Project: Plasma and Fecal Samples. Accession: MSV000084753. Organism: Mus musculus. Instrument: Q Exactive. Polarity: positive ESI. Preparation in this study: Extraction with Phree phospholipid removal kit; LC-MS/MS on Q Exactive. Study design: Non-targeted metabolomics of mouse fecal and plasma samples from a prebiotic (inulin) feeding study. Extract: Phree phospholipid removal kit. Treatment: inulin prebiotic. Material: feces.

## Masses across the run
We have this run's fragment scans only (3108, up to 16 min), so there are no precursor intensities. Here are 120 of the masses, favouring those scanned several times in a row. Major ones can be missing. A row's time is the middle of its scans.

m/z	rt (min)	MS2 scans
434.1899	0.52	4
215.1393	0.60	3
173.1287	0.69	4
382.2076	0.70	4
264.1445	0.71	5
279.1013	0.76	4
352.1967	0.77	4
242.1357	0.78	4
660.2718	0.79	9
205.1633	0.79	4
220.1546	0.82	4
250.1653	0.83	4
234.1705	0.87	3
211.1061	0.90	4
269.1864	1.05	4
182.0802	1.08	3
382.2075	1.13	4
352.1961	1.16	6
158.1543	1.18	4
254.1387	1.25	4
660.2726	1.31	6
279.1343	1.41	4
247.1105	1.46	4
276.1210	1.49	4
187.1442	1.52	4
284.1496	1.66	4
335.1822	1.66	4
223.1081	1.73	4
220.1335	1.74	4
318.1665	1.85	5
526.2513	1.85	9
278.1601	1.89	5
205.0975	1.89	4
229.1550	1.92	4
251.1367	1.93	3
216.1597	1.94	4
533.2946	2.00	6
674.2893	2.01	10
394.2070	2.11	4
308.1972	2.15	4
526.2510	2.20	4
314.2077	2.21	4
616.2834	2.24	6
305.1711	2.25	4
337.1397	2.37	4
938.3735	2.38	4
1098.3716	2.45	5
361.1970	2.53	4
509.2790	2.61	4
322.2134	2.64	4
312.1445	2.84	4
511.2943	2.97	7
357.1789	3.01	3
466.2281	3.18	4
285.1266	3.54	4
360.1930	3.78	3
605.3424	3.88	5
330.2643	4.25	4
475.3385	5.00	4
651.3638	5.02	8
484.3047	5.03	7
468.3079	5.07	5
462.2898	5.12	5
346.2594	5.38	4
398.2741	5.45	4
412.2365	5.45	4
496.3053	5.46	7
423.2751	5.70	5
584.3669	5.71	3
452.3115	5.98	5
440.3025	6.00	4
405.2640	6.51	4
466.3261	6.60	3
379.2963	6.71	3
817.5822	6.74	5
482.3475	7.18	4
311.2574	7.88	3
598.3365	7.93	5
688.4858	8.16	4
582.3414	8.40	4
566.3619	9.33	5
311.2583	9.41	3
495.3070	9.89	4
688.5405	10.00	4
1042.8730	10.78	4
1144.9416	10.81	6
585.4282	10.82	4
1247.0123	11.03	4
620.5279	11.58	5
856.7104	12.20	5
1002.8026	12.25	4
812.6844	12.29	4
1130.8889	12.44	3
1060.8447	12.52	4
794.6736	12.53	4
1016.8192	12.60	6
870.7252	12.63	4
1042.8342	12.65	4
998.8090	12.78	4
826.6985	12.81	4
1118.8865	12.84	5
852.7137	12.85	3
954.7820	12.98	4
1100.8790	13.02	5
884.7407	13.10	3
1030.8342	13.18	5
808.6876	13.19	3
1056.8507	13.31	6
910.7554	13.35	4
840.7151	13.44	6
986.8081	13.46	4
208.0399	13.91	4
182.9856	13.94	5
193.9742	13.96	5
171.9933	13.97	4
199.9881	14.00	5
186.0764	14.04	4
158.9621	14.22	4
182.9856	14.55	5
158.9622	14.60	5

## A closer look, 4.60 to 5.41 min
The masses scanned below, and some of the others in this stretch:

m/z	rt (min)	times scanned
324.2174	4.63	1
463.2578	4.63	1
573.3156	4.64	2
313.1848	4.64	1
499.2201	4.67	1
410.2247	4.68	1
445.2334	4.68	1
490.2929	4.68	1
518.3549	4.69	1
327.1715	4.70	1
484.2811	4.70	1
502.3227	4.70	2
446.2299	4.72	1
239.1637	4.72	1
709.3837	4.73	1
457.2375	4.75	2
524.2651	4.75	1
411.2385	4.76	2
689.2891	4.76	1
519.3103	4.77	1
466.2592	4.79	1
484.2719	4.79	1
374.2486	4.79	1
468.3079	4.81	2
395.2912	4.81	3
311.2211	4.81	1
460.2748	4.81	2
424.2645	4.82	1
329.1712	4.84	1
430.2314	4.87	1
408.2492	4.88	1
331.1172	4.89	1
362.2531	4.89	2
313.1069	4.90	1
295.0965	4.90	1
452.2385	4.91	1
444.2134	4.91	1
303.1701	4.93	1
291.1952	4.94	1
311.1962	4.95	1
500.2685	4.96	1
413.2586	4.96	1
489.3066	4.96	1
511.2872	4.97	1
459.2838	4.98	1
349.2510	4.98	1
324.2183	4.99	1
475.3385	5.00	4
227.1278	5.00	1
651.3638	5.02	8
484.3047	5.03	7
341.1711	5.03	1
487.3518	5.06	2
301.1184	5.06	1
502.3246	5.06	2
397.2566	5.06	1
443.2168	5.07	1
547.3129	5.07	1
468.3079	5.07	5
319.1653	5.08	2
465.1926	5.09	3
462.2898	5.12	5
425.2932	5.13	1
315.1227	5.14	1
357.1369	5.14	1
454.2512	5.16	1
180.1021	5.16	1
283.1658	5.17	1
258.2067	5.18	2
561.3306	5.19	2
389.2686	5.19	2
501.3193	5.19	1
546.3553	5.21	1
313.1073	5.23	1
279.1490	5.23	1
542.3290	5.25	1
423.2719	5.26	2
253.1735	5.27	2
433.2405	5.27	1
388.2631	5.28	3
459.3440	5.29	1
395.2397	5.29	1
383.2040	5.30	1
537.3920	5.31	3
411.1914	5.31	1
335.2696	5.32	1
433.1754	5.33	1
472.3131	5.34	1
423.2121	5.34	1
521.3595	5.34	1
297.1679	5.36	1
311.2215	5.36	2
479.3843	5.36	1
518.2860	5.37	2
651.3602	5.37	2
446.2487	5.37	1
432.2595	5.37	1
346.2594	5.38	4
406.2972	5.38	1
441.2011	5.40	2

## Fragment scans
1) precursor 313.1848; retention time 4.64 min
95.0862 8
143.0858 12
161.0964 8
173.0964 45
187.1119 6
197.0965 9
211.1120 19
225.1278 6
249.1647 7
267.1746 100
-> Ion formula probably C13H29O8+. The call may need more than this one scan. Some main peaks are unassigned, so the spectrum may be mixed.

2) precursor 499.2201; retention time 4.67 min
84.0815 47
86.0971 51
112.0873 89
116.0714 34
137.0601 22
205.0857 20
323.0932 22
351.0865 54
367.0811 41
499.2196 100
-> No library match. No confident formula. Low-mass fragments fit 116.0714 C5H10NO2+, 86.0971 C5H12N+, 84.0815 C5H10N+. Commonly read as 86.0971 (leucine or isoleucine immonium), 84.0815 (lysine or pipecolate immonium), though other structures fit.

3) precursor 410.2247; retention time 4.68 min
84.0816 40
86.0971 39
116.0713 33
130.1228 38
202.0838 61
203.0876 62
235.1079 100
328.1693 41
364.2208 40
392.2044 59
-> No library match. No confident formula. Precursor loses CH2O2 to 364.2208. Low-mass fragments fit 116.0713 C5H10NO2+, 86.0971 C5H12N+, 84.0816 C5H10N+. Commonly read as 86.0971 (leucine or isoleucine immonium), 84.0816 (lysine or pipecolate immonium), though other structures fit.

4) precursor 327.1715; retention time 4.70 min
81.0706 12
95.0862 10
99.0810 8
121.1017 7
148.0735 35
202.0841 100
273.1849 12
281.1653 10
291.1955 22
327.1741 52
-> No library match. No confident formula. Precursor loses HCl to 291.1955. Low-mass fragments fit 121.1017 C9H13+, 99.0810 C6H11O+, 95.0862 C7H11+, 81.0706 C6H9+.

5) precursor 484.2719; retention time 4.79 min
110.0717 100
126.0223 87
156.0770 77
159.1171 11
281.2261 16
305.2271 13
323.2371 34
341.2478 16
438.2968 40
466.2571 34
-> C25H42NO6S+; most likely C25H41NO6S as [M+H]+. No structure assigned. Confidence 0.76.
Assigned peaks: 438.2968 C25H42O6+• | 341.2478 C23H33O2+ | 323.2371 C23H31O+ | 305.2271 C23H29+ | 281.2261 C21H29+ | 159.1171 C12H15+ | 126.0223 C2H8NO3S+
Candidates, with the chance of each: CC(CC(=O)NCCS(=O)(=O)O)C1CCC2C3C(O)CC4CC(=O)CCC4(C)C3CCC12C as [M+H]+ (in silico) (8%) | CC(CC(=O)NCCS(=O)(=O)O)C1CCC2C3C(O)C(O)C4CC(O)CCC4(C)C3CCC12C as [M+H-H2O]+ (in silico) (4%) | none of these (88%)

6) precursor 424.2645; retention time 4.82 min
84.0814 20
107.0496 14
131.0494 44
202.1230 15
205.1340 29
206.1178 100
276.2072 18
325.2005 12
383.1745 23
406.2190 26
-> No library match. No confident formula. Low-mass fragments fit 107.0496 C7H7O+, 84.0814 C5H10N+. Commonly read as 84.0814 (lysine or pipecolate immonium), though other structures fit.

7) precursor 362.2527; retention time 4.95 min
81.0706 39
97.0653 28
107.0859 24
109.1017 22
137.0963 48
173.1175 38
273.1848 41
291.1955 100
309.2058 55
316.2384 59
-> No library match. No confident formula. Low-mass fragments fit 137.0963 C9H13O+, 109.1017 C8H13+, 107.0859 C8H11+, 97.0653 C6H9O+, 81.0706 C6H9+.

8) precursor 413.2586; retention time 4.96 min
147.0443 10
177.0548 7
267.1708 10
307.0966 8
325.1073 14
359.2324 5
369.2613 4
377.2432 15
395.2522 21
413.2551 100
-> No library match. No confident formula.

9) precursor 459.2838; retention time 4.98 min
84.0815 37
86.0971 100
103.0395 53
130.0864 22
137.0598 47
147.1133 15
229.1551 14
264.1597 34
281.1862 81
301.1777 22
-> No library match. Ranked ion formulas (unconfirmed): C26H39N2O5+ 0.25. Low-mass fragments fit 147.1133 C6H15N2O2+, 130.0864 C6H12NO2+, 103.0395 C4H7O3+, 86.0971 C5H12N+, 84.0815 C5H10N+. Commonly read as 86.0971 (leucine or isoleucine immonium), 84.0815 (lysine or pipecolate immonium), though other structures fit.

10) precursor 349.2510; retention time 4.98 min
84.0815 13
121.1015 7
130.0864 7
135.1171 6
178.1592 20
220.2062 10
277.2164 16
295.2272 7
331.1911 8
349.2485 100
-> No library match. No confident formula. Low-mass fragments fit 135.1171 C10H15+, 130.0864 C6H12NO2+, 121.1015 C9H13+, 84.0815 C5H10N+. Commonly read as 84.0815 (lysine or pipecolate immonium), though other structures fit.

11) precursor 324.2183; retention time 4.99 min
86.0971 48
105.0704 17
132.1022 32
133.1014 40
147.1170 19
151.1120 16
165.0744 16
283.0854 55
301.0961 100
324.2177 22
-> C18H30NO4+; most likely C18H29NO4 as [M+H]+. No structure assigned. Confidence 0.78. Likely class: Carboxylic acids and derivatives.
Assigned peaks: 324.2177 C18H30NO4+ (precursor) | 151.1120 C10H15O+ | 147.1170 C11H15+ | 133.1014 C10H13+ | 132.1022 C6H14NO2+ | 105.0704 C8H9+ | 86.0971 C5H12N+

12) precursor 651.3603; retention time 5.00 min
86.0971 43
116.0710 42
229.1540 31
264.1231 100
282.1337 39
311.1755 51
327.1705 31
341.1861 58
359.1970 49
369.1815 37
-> C32H51N4O10+; most likely C32H50N4O10 as [M+H]+. No structure assigned. Confidence 0.88. Likely class: Carboxylic acids and derivatives.
Assigned peaks: 369.1815 C21H25N2O4+ | 359.1970 C20H27N2O4+ | 341.1861 C20H25N2O3+ | 327.1705 C19H23N2O3+ | 311.1755 C19H23N2O2+ | 282.1337 C14H20NO5+ | 264.1231 C14H18NO4+ | 229.1540 C11H21N2O3+ | 116.0710 C5H10NO2+ | 86.0971 C5H12N+

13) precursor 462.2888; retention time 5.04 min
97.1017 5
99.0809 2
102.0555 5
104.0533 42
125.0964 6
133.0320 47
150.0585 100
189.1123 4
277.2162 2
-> Ion formula probably C23H44NO6S+. Confidence 0.72.
Assigned peaks: 189.1123 C9H17O4+ | 150.0585 C5H12NO2S+ | 133.0320 C5H9O2S+ | 125.0964 C8H13O+ | 104.0533 C4H10NS+ | 102.0555 C4H8NO2+ | 97.1017 C7H13+

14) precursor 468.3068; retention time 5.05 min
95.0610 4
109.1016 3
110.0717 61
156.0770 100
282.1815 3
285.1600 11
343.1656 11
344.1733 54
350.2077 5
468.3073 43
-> C24H42N3O6+; most likely C24H41N3O6 as [M+H]+. No structure assigned. This scan alone may not settle the call. Confidence 0.82.
Assigned peaks: 468.3073 C24H42N3O6+ (precursor) | 350.2077 C18H28N3O4+ | 156.0770 C6H10N3O2+ | 110.0717 C5H8N3+

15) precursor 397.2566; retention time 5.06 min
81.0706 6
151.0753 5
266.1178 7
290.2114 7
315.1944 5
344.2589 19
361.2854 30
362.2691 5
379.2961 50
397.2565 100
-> Ion formula probably C20H38NaO6+. Another ion of the same compound would help confirm this.

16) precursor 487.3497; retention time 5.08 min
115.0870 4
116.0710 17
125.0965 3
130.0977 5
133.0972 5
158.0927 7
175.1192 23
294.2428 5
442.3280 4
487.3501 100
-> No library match. Ranked ion formulas (unconfirmed): C24H47N4O6+ 0.66. If right, neutral C24H46N4O6, [M+H]+. Under C24H47N4O6+: fragment formulas: 442.3280 C23H44N3O5+, 294.2428 C18H32NO2+, 175.1192 C6H15N4O2+, 158.0927 C6H12N3O2+, 133.0972 C5H13N2O2+, 130.0977 C5H12N3O+, 125.0965 C8H13O+, 116.0710 C5H10NO2+, 115.0870 C5H11N2O+. Precursor loses CH3NO to 442.3280.

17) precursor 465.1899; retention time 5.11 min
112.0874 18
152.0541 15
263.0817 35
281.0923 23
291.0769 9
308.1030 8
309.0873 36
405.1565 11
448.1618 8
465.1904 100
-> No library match. No confident formula.

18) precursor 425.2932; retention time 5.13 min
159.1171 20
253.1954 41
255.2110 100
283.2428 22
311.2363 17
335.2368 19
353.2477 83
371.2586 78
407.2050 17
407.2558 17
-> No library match. No confident formula. Low-mass fragments fit 159.1171 C12H15+.

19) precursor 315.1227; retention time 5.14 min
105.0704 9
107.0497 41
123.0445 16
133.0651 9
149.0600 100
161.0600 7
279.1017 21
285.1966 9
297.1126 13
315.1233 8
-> C18H19O5+; most likely C18H18O5 as [M+H]+. No structure assigned. Confidence 0.96. Likely class: Furanoid lignans.
Assigned peaks: 315.1233 C18H19O5+ (precursor) | 297.1126 C18H17O4+ (loss of H2O) | 279.1017 C18H15O3+ (loss of 2 H2O) | 161.0600 C10H9O2+ | 149.0600 C9H9O2+ | 133.0651 C9H9O+ | 123.0445 C7H7O2+ | 107.0497 C7H7O+ | 105.0704 C8H9+
Candidates for C18H18O5 [M+H]+, with the chance of each: 4-Hydroxyenterolactone, O=C1OCC(Cc2cccc(O)c2)C1Cc1ccc(O)c(O)c1 (23%) | 4'-Hydroxyenterolactone, O=C1OCC(Cc2ccc(O)c(O)c2)C1Cc1cccc(O)c1 (20%) | 5-Hydroxyenterolactone, O=C1OCC(Cc2cccc(O)c2)C1Cc1cc(O)cc(O)c1 (6%) | 2'-Hydroxyenterolactone, O=C1OCC(Cc2cccc(O)c2O)C1Cc1cccc(O)c1 (5%) | none of these (46%)

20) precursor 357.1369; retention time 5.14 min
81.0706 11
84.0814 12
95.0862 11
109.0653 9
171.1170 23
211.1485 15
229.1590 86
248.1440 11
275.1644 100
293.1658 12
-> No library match. No confident formula. Low-mass fragments fit 171.1170 C13H15+, 109.0653 C7H9O+, 95.0862 C7H11+, 84.0814 C5H10N+, 81.0706 C6H9+.

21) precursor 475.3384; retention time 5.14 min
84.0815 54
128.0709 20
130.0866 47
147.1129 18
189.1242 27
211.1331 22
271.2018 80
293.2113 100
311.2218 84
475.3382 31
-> Ion formula probably C24H47N2O7+. Confidence 0.59.
Assigned peaks: 475.3382 C24H47N2O7+ (precursor) | 311.2218 C18H31O4+ | 271.2018 C14H27N2O3+ | 211.1331 C12H19O3+ | 189.1242 C8H17N2O3+ | 147.1129 C6H15N2O2+ | 130.0866 C6H12NO2+ | 128.0709 C6H10NO2+ | 84.0815 C5H10N+

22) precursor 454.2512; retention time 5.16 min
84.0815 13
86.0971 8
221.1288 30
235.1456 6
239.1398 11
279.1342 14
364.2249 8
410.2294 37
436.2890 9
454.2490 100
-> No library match. No confident formula. Low-mass fragments fit 86.0971 C5H12N+, 84.0815 C5H10N+. Commonly read as 86.0971 (leucine or isoleucine immonium), 84.0815 (lysine or pipecolate immonium), though other structures fit.

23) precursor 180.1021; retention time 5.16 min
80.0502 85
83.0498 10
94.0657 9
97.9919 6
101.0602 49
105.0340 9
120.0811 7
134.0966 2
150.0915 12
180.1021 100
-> Tentatively carboxybutylpyridinium, O=C(O)CCCC[n+]1ccccc1 (C10H14NO2, [M]+). Confidence 0.68.
Assigned peaks: 180.1021 C10H14NO2+ (precursor) | 150.0915 C9H12NO+ (loss of CH2O) | 120.0811 C8H10N+ (loss of C2H4O2) | 105.0340 C7H5O+ (loss of C3H9NO) | 101.0602 C5H9O2+ (loss of C5H5N) | 94.0657 C6H8N+ (loss of C4H6O2) | 83.0498 C5H7O+ (loss of C5H7NO) | 80.0502 C5H6N+
Candidates for C10H14NO2 [M]+, with the chance of each: carboxybutylpyridinium, O=C(O)CCCC[n+]1ccccc1 (68%) | none of these (32%)

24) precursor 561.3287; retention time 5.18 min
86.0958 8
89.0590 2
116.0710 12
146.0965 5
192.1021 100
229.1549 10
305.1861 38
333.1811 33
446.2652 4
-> Ion formula probably C29H45N4O7+. Confidence 0.62.
Assigned peaks: 446.2652 C24H36N3O5+ | 333.1811 C18H25N2O4+ | 305.1861 C17H25N2O3+ | 229.1549 C11H21N2O3+ | 192.1021 C11H14NO2+ | 146.0965 C10H12N+ | 116.0710 C5H10NO2+ | 86.0958 C5H12N+

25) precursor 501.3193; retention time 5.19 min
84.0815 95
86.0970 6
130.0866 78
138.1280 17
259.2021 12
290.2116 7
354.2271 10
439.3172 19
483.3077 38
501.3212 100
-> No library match. Ranked ion formulas (unconfirmed): C25H45N2O8+ 0.22. Precursor loses H2O to 483.3077. Low-mass fragments fit 138.1280 C9H16N+, 130.0866 C6H12NO2+, 86.0970 C5H12N+, 84.0815 C5H10N+. Commonly read as 84.0815 (lysine or pipecolate immonium), though other structures fit.

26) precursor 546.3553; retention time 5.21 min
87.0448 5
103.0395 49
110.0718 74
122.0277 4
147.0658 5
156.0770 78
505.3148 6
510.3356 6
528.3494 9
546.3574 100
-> Ion formula probably C30H48N3O6+. This scan alone may not settle the call. Confidence 0.73.
Assigned peaks: 546.3574 C30H48N3O6+ (precursor) | 510.3356 C30H44N3O4+ (loss of 2 H2O) | 156.0770 C6H10N3O2+ | 147.0658 C6H11O4+ | 110.0718 C5H8N3+ | 103.0395 C4H7O3+ | 87.0448 C4H7O2+
Candidates for C30H47N3O6 [M+H]+, with the chance of each: His-CA, CC(CCC(=O)NC(Cc1cnc[nH]1)C(=O)O)C1CCC2C3C(O)CC4CC(O)CCC4(C)C3CC(O)C12C (9%) | His-bMCA, CC(CCC(=O)NC(Cc1cnc[nH]1)C(=O)O)C1CCC2C3C(O)C(O)C4CC(O)CCC4(C)C3CCC12C (in silico) (5%) | none of these (86%)

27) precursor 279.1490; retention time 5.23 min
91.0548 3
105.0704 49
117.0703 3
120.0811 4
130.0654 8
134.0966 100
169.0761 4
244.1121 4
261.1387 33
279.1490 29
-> Likely 1-(1H-indol-3-yl)-2-(2-phenylethylamino)ethanone, O=C(CNCCc1ccccc1)c1c[nH]c2ccccc12 (C18H18N2O, [M+H]+). Confidence 0.75.
Assigned peaks: 279.1490 C18H19N2O+ (precursor) | 261.1387 C18H17N2+ (loss of H2O) | 134.0966 C9H12N+ (piece *CNCCc1ccccc1) | 130.0654 C9H8N+ indolylmethyl (quinolinium) | 120.0811 C8H10N+ | 105.0704 C8H9+ (piece *CCc1ccccc1)
Candidates for C18H18N2O [M+H]+, with the chance of each: 1-(1H-indol-3-yl)-2-(2-phenylethylamino)ethanone, O=C(CNCCc1ccccc1)c1c[nH]c2ccccc12 (75%) | none of these (25%)

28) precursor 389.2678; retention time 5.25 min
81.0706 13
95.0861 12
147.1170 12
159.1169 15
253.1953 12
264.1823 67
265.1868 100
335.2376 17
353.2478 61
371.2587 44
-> Ion formula probably C24H37O4+. Confidence 0.89.
Assigned peaks: 371.2587 C24H35O3+ (loss of H2O) | 353.2478 C24H33O2+ (loss of 2 H2O) | 335.2376 C24H31O+ (loss of 3 H2O) | 253.1953 C19H25+ | 159.1169 C12H15+ | 147.1170 C11H15+ | 95.0861 C7H11+ | 81.0706 C6H9+

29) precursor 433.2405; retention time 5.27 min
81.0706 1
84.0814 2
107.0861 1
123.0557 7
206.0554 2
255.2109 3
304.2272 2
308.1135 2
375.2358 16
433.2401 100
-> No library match. No confident formula. Low-mass fragments fit 123.0557 C6H7N2O+, 107.0861 C8H11+, 84.0814 C5H10N+, 81.0706 C6H9+.

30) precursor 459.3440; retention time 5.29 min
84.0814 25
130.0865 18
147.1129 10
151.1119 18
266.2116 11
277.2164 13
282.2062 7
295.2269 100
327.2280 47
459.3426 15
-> Ion formula probably C24H47N2O6+. This scan alone may not settle the call. Confidence 0.88.
Assigned peaks: 459.3426 C24H47N2O6+ (precursor) | 327.2280 C17H31N2O4+ | 295.2269 C18H31O3+ | 282.2062 C16H28NO3+ | 266.2116 C16H28NO2+ | 151.1119 C10H15O+ | 147.1129 C6H15N2O2+ | 130.0865 C6H12NO2+ | 84.0814 C5H10N+

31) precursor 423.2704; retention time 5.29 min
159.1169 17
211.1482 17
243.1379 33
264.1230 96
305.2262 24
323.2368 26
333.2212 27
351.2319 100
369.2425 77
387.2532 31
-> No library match. No confident formula. Low-mass fragments fit 159.1169 C12H15+.

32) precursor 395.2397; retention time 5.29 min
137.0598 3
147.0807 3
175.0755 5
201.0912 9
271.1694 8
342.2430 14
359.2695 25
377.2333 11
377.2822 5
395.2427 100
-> C20H36NaO6+; most likely C20H36O6 as [M+Na]+. No structure assigned.

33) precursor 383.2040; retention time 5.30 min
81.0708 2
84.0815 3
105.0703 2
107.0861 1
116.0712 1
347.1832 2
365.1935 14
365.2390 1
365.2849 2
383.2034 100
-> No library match. No confident formula. Precursor loses H2O to 365.1935, 2 H2O to 347.1832. Low-mass fragments fit 116.0712 C5H10NO2+, 107.0861 C8H11+, 105.0703 C8H9+, 84.0815 C5H10N+, 81.0708 C6H9+. Commonly read as 84.0815 (lysine or pipecolate immonium), though other structures fit.

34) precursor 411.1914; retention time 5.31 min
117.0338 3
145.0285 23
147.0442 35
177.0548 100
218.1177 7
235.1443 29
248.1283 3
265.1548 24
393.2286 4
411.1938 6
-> Likely COc1cc(C=CC(=O)NCCCCNC(=O)C=Cc2ccc(O)cc2)ccc1O (C23H26N2O5, [M+H]+). Confidence 0.70. Likely class: Cinnamic acids and derivatives.
Assigned peaks: 411.1938 C23H27N2O5+ (precursor) | 265.1548 C14H21N2O3+ | 235.1443 C13H19N2O2+ (piece *NCCCCNC(=O)C=Cc1ccc(O)cc1) | 218.1177 C13H16NO2+ (piece *CCCCNC(=O)C=Cc1ccc(O)cc1) | 177.0548 C10H9O3+ feruloyl acylium | 147.0442 C9H7O2+ coumaroyl acylium | 145.0285 C9H5O2+
Candidates for C23H26N2O5 [M+H]+, with the chance of each: COc1cc(C=CC(=O)NCCCCNC(=O)C=Cc2ccc(O)cc2)ccc1O (70%) | Coumaroyl feruloylputrescine, COc1cc(C=CC(=O)N(CCCCN)C(=O)C=Cc2ccc(O)cc2)ccc1O (4%) | none of these (26%)

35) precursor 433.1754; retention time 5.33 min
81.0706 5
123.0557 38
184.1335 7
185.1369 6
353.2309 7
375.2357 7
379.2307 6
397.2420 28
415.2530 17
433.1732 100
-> Ion formula probably C23H26N2NaO5+. Another ion of the same compound would help confirm this.

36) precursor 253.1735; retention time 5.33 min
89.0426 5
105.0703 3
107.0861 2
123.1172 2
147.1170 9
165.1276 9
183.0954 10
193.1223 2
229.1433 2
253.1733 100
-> The ion is C14H25N2S+. This scan alone may not settle the call. Confidence 0.97.
Assigned peaks: 253.1733 C14H25N2S+ (precursor) | 183.0954 C9H15N2S+ (loss of C5H10) | 147.1170 C11H15+ | 123.1172 C9H15+ | 107.0861 C8H11+ | 105.0703 C8H9+ | 89.0426 C4H9S+
Candidates for C14H24N2S [M+H]+, with the chance of each: CCC(CC)N(CCCSC)c1ccccn1 (in silico) (12%) | none of these (88%)

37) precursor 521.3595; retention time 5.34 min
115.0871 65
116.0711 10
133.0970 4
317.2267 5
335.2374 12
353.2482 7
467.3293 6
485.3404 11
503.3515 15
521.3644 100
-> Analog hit: Ornithine-UDCA | CC(CCC(=O)NC(CCCN)C(=O)O)C1CCC2C3C(O)CC4CC(O)CCC4(C)C3CCC12C | [M+H]+ | delta +13.9793 | +O -H2. Likely C29H48N2O6, observed as [M+H]+. Likely change: CH2 oxidized to a carbonyl. Treat the relationship as a lead only.
Assigned peaks: 521.3644 C29H49N2O6+ (precursor) | 503.3515 C29H47N2O5+ (loss of H2O) | 485.3404 C29H45N2O4+ (loss of 2 H2O) | 467.3293 C29H43N2O3+ (loss of 3 H2O) | 133.0970 C5H13N2O2+ | 116.0711 C5H10NO2+ | 115.0871 C5H11N2O+

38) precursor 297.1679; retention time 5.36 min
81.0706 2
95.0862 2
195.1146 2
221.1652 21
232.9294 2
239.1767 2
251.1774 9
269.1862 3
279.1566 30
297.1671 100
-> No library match. No confident formula. Precursor loses H2O to 279.1566. Low-mass fragments fit 95.0862 C7H11+, 81.0706 C6H9+.

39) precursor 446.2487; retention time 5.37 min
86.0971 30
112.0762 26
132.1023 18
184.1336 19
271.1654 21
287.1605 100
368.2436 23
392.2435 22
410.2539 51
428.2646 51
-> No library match. No confident formula. Low-mass fragments fit 132.1023 C6H14NO2+, 112.0762 C6H10NO+, 86.0971 C5H12N+. Commonly read as 86.0971 (leucine or isoleucine immonium), though other structures fit.

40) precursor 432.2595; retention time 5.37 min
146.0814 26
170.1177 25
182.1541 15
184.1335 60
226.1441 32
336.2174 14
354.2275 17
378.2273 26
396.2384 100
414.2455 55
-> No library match. No confident formula. Precursor loses 2 H2O to 396.2384, 3 H2O to 378.2273. Low-mass fragments fit 146.0814 C6H12NO3+.

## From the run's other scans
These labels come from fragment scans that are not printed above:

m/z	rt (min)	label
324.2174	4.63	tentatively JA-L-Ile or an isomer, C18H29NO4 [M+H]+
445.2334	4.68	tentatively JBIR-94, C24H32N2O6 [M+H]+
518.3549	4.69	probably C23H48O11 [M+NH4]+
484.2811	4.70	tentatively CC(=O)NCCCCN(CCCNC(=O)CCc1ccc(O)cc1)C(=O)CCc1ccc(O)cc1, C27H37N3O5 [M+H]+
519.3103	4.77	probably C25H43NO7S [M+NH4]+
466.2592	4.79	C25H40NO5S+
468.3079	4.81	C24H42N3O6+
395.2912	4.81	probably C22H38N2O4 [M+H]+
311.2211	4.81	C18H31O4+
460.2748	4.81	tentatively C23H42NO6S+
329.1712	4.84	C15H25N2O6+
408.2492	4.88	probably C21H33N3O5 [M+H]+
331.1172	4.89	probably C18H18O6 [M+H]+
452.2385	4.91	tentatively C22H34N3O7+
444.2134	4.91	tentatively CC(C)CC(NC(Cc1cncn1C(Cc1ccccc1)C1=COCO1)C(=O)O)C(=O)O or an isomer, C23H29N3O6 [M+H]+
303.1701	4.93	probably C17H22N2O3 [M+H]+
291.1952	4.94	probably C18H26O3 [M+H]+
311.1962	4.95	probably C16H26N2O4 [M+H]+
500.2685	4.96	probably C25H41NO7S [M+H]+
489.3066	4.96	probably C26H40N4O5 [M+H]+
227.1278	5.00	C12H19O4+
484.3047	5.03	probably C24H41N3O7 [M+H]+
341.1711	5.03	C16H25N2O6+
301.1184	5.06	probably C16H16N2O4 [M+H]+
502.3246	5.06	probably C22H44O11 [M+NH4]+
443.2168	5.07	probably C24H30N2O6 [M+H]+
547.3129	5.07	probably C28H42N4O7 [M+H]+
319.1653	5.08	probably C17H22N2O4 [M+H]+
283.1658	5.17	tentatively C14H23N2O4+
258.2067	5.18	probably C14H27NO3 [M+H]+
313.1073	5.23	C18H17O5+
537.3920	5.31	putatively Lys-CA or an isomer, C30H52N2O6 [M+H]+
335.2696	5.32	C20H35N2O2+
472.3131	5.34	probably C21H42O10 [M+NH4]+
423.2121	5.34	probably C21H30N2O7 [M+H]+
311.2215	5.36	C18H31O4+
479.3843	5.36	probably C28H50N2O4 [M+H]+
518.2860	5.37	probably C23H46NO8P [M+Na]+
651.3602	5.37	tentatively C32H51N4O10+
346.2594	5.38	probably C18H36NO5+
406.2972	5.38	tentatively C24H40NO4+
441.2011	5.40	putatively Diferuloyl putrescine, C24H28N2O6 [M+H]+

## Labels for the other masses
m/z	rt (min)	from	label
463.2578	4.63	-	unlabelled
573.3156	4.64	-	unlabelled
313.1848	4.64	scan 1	tentatively C13H29O8+ (the spectrum may be mixed)
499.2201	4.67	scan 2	unlabelled
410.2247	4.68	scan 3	unlabelled
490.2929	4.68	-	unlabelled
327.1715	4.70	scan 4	unlabelled
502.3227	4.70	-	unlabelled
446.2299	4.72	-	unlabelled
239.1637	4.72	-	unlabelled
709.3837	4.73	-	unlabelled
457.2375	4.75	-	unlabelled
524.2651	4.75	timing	probably [M+Na]+ of the molecule that gives 519.3103 (C25H43NO7S)
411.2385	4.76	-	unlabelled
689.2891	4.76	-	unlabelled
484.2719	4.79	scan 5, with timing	probably [M+H-H2O]+ of the molecule that gives 519.3103 (C25H43NO7S)
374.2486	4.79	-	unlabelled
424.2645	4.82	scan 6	unlabelled
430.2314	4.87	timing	probably [M+Na]+ of the molecule that gives 408.2492 (C21H33N3O5)
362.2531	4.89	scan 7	unlabelled
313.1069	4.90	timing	probably [M+H-H2O]+ of the molecule that gives 331.1172 (C18H18O6)
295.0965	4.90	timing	probably [M+H-2H2O]+ of the molecule that gives 331.1172 (C18H18O6)
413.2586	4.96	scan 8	unlabelled
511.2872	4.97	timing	probably [M+Na]+ of the molecule that gives 489.3066 (C26H40N4O5)
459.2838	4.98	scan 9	unlabelled
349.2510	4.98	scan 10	unlabelled
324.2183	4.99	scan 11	probably C18H29NO4 [M+H]+
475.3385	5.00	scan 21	tentatively C24H47N2O7+
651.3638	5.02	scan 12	probably C32H50N4O10 [M+H]+
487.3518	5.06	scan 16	unlabelled
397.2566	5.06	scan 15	tentatively C20H38NaO6+
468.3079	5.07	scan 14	probably C24H41N3O6 [M+H]+
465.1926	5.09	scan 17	unlabelled
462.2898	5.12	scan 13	tentatively C23H44NO6S+
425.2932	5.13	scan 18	unlabelled
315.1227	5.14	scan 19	probably C18H18O5 [M+H]+
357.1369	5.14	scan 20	unlabelled
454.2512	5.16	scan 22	unlabelled
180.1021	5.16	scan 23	tentatively carboxybutylpyridinium, C10H14NO2 [M]+
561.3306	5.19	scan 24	tentatively C29H45N4O7+
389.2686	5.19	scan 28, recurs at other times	tentatively C24H37O4+ (perhaps background, or a peak's tail)
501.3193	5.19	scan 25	unlabelled
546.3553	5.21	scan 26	tentatively C30H48N3O6+
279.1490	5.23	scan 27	likely 1-(1H-indol-3-yl)-2-(2-phenylethylamino)ethanone, C18H18N2O [M+H]+
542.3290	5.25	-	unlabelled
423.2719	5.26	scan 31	unlabelled
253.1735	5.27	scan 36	probably C14H25N2S+
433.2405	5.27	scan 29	unlabelled
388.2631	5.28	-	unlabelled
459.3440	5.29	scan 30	tentatively C24H47N2O6+
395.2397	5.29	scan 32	probably C20H36O6 [M+Na]+
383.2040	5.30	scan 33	unlabelled
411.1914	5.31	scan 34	likely COc1cc(C=CC(=O)NCCCCNC(=O)C=Cc2ccc(O)cc2)ccc1O, C23H26N2O5 [M+H]+
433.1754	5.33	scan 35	tentatively C23H26N2NaO5+
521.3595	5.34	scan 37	probably C29H48N2O6 [M+H]+
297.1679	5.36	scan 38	unlabelled
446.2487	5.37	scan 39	unlabelled
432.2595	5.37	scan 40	unlabelled

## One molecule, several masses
- At 4.77 min, 3 masses probably come from one molecule, C25H43NO7S: 519.3103 [M+NH4]+, 524.2651 [M+Na]+ and 484.2719 [M+H-H2O]+.
- At 4.88 min, 2 masses probably come from one molecule, C21H33N3O5: 408.2492 [M+H]+ and 430.2314 [M+Na]+.
- At 4.89 min, 3 masses probably come from one molecule, C18H18O6: 331.1172 [M+H]+, 313.1069 [M+H-H2O]+ and 295.0965 [M+H-2H2O]+.
- At 4.96 min, 2 masses probably come from one molecule, C26H40N4O5: 489.3066 [M+H]+ and 511.2872 [M+Na]+.